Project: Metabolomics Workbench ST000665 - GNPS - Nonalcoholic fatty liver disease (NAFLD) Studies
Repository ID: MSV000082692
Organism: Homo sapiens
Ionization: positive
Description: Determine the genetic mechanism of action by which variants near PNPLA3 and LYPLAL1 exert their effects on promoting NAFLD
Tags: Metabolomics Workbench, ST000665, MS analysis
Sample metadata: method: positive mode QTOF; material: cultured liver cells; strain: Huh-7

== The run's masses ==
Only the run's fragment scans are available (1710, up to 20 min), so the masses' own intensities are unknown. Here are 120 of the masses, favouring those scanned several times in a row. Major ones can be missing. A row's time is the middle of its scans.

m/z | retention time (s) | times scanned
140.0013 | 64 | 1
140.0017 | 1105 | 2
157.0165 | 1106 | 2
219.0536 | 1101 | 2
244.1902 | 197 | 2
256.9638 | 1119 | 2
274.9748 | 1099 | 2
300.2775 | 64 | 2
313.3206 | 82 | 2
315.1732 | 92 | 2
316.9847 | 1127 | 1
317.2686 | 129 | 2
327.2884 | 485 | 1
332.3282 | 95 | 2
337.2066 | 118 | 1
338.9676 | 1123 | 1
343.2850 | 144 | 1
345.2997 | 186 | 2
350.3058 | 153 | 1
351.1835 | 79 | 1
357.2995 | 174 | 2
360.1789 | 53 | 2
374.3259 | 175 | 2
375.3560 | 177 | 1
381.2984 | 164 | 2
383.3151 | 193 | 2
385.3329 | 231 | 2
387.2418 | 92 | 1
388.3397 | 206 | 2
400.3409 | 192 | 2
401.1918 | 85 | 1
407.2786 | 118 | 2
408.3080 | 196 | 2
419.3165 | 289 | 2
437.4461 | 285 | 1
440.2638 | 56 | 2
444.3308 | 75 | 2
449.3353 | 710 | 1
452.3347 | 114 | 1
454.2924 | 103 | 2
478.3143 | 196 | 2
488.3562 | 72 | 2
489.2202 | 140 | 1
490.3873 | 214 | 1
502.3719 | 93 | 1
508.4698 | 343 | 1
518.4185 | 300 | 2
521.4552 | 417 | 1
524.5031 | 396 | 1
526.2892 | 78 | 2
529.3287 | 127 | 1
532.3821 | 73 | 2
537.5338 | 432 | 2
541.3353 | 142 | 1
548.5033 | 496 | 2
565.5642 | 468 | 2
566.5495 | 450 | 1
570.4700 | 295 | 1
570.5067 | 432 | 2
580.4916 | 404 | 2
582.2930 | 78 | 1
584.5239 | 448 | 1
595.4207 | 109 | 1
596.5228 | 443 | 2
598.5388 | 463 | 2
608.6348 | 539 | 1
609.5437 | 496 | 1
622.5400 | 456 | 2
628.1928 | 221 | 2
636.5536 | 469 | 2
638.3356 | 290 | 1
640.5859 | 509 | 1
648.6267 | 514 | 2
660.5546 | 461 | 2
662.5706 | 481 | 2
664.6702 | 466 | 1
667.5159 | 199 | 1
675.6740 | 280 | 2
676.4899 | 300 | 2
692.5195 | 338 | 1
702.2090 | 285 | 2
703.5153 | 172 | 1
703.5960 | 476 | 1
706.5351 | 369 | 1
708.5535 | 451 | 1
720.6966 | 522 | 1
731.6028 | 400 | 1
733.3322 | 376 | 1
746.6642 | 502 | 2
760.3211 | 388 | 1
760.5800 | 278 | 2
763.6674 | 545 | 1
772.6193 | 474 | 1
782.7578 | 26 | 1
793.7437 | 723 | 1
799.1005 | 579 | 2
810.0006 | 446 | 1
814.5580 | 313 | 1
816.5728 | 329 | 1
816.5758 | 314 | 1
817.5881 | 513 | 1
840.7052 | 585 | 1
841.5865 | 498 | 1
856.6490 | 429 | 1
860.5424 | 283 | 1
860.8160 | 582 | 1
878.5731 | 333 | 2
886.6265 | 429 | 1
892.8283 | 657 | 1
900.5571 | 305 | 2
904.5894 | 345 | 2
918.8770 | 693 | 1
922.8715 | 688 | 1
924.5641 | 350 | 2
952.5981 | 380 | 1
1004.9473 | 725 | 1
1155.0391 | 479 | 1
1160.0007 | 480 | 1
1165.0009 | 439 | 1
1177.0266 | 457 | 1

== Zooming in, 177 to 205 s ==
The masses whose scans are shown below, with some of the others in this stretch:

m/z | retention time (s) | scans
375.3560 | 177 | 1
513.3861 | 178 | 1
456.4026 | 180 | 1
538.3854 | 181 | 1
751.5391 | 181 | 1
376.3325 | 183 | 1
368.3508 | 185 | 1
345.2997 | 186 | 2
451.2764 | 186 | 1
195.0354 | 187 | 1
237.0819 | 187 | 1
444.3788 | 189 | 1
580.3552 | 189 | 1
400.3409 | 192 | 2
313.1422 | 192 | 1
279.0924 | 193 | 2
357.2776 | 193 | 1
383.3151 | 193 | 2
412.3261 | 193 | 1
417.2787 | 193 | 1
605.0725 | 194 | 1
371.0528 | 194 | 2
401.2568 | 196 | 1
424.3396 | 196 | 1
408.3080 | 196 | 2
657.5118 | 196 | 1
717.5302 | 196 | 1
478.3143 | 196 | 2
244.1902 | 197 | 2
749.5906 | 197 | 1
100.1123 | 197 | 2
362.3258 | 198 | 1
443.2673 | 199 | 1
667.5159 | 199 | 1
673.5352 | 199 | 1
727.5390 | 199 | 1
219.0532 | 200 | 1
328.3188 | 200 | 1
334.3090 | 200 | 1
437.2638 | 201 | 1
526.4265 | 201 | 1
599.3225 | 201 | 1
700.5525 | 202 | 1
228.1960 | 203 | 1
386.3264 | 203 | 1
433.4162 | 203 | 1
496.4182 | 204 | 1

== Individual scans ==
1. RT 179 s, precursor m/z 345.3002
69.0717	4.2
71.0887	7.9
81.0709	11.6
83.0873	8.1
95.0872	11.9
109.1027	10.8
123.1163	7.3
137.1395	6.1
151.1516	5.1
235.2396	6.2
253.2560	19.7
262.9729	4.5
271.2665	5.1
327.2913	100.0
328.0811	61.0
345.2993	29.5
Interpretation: Tentatively the lipid MG 17:0 (C20H40O4, [M+H]+). A better scan would help confirm this. Confidence 0.52.
Annotated peaks:
345.2993 C20H41O4+ (precursor)
327.2913 C20H39O3+
123.1163 C9H15+
81.0709 C6H9+

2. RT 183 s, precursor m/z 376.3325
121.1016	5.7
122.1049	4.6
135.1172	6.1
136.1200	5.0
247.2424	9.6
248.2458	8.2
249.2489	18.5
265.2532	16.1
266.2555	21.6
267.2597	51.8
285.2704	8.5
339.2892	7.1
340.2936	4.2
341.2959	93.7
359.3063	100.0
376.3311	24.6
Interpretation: Best ion formula, uncertain: C21H44NO4+. What was isolated is the M+2 isotope of that ion.

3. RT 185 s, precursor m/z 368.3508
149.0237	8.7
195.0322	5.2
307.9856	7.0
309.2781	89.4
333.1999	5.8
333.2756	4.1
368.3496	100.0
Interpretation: Precursor loses C3H9N to 309.2781. Tentative formulas, best first: C23H46NO2+ 0.89. If right, neutral C23H45NO2, [M+H]+.

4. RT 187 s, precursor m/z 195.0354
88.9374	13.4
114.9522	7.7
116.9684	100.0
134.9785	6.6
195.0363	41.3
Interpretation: Reads as inorganic or metal-containing ion. Confidence 0.80.

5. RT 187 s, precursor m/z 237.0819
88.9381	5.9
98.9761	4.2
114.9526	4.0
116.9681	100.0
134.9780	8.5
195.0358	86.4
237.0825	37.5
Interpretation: Reads as inorganic or metal-containing ion. Confidence 0.93.

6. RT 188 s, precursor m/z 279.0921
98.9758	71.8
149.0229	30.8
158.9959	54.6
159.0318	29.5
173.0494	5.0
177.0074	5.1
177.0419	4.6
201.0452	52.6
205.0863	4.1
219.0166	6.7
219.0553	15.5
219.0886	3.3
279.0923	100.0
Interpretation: Ion formula C18H16OP+; adduct and structure open. Some main peaks are unassigned, so the spectrum may be mixed.

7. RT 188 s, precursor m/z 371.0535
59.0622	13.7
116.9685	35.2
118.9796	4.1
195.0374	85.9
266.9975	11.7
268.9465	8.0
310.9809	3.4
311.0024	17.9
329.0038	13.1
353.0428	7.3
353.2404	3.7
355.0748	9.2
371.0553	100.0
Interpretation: Reads as metal adduct ion. Confidence 0.78.

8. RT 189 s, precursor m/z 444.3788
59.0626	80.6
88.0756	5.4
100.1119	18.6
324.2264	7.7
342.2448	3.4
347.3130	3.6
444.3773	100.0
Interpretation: Fragments with one fitting formula: 100.1119 C6H14N+, 88.0756 C4H10NO+.

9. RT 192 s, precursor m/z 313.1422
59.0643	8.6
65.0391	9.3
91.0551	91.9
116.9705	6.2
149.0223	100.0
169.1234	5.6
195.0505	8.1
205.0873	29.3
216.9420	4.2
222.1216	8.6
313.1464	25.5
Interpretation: Likely Benzyl butyl phthalate, CCCCOC(=O)c1ccccc1C(=O)OCc1ccccc1 or a close isomer (C19H20O4, [M+H]+). Confidence 0.80. Likely class: Benzene and substituted derivatives.
Candidates for C19H20O4 [M+H]+, with the chance of each:
Benzyl butyl phthalate, CCCCOC(=O)c1ccccc1C(=O)OCc1ccccc1 (44%)
none of these (56%)
Annotated peaks:
313.1464 C19H21O4+ (precursor)
205.0873 C12H13O3+
149.0223 C8H5O3+
91.0551 C7H7+
65.0391 C5H5+

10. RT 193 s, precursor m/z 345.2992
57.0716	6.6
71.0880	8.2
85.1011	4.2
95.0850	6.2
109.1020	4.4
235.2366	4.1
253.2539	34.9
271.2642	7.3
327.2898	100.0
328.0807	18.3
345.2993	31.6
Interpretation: Tentatively the lipid MG 17:0 (C20H40O4, [M+H]+). Confidence 0.62.
Annotated peaks:
345.2993 C20H41O4+ (precursor)
327.2898 C20H39O3+
271.2642 C17H35O2+
253.2539 C17H33O+
109.1020 C8H13+
95.0850 C7H11+
85.1011 C6H13+

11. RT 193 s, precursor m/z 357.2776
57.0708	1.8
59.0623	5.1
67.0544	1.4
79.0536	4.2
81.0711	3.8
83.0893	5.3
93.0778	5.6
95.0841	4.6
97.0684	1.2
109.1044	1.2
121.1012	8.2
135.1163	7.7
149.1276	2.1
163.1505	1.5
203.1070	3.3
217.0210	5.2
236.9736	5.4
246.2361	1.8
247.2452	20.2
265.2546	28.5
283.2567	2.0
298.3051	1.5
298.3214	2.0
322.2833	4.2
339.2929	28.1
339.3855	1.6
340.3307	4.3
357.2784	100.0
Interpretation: Best ion formula, uncertain: C24H37O2+.

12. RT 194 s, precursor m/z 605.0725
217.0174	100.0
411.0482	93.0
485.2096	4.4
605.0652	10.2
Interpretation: Tentative formulas, best first: C26H21O17+ 0.26.

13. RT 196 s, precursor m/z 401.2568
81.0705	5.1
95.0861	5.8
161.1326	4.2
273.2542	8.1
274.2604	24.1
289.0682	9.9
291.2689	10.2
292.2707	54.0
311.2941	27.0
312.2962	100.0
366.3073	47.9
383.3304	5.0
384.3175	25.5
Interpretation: Fragments with one fitting formula: 95.0861 C7H11+, 81.0705 C6H9+.

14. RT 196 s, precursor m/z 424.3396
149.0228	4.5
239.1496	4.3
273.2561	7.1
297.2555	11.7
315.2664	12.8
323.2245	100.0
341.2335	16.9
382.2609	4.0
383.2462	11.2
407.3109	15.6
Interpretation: Ion formula C25H46NO4+; adduct and structure open. A better scan would help confirm this.

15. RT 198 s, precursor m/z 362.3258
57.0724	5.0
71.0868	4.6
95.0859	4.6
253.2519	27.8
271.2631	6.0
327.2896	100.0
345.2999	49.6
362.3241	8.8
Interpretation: Probably MG 17:0, C20H40O4, as [M+NH4]+. Confidence 0.83.
Annotated peaks:
362.3241 C20H44NO4+ (precursor)
345.2999 C20H41O4+
327.2896 C20H39O3+
271.2631 C17H35O2+
253.2519 C17H33O+
95.0859 C7H11+

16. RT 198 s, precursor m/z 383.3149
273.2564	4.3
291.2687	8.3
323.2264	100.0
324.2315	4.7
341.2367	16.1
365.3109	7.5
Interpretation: Ion formula C23H43O4+; adduct and structure open. Another ion of the same compound would help confirm this. Some main peaks are unassigned, so the spectrum may be mixed.

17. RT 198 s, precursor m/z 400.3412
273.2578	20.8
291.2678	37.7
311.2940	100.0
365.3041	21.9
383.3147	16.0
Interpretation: Ion formula C23H46NO4+; adduct and structure open. Confidence 1.00.
Annotated peaks:
383.3147 C23H43O4+
365.3041 C23H41O3+
311.2940 C20H39O2+
291.2678 C20H35O+
273.2578 C20H33+

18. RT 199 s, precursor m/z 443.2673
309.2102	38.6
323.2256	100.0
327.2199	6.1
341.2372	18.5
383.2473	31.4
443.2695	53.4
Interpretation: Precursor loses C2H4O2 to 383.2473. Tentative formulas, best first: C29H35N2O2+ 0.48.

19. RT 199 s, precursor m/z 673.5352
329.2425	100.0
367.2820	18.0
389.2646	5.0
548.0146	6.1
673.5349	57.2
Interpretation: Tentative formulas, best first: C37H73N2O8+ 0.09.

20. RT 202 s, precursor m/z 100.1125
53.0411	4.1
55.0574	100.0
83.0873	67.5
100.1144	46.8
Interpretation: Ion formula C6H14N+; adduct and structure open.

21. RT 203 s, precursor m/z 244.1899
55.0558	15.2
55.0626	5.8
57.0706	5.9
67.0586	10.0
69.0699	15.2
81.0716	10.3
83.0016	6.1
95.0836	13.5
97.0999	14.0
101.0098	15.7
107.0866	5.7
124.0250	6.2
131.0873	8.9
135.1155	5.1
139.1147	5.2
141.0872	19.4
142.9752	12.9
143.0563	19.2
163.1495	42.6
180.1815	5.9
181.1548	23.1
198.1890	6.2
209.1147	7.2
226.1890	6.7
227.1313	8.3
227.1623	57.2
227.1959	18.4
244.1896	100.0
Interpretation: Ion formula C13H26NO3+; adduct and structure open. Another ion of the same compound would help confirm this.

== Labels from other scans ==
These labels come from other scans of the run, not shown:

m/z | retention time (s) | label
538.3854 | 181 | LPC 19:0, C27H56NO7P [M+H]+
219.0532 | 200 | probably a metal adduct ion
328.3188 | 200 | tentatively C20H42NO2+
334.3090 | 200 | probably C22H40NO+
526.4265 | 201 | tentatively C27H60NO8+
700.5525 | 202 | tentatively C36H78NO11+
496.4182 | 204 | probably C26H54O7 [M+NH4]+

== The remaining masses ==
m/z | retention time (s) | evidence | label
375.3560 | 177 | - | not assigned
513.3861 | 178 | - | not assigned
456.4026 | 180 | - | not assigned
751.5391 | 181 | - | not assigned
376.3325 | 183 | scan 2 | perhaps an isotope peak of C21H44NO4+
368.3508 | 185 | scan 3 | not assigned
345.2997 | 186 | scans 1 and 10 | tentatively MG 17:0, C20H40O4 [M+H]+
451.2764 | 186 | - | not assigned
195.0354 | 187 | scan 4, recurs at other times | probably an inorganic or metal-containing ion (perhaps background, or a peak's tail)
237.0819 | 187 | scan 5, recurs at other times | probably an inorganic or metal-containing ion (perhaps background, or a peak's tail)
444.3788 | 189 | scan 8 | not assigned
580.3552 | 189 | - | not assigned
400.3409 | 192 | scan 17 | C23H46NO4+
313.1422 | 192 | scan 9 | likely Benzyl butyl phthalate or an isomer, C19H20O4 [M+H]+, usually a lab contaminant
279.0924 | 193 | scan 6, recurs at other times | probably C18H16OP+ (the spectrum may be mixed) (perhaps background, or a peak's tail)
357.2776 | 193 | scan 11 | tentatively C24H37O2+
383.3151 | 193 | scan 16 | probably C23H43O4+ (the spectrum may be mixed)
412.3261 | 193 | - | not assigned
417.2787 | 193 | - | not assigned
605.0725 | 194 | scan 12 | not assigned
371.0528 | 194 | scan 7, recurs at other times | probably a metal adduct ion (perhaps background, or a peak's tail)
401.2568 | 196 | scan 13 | not assigned
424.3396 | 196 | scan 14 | probably C25H46NO4+
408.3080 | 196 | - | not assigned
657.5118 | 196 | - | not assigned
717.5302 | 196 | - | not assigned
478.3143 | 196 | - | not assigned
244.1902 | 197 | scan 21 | probably C13H26NO3+
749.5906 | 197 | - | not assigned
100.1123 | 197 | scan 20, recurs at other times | probably C6H14N+ (perhaps background, or a peak's tail)
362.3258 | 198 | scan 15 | likely MG 17:0, C20H40O4 [M+NH4]+
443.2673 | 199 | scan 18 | not assigned
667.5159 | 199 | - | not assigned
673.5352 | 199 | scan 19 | not assigned
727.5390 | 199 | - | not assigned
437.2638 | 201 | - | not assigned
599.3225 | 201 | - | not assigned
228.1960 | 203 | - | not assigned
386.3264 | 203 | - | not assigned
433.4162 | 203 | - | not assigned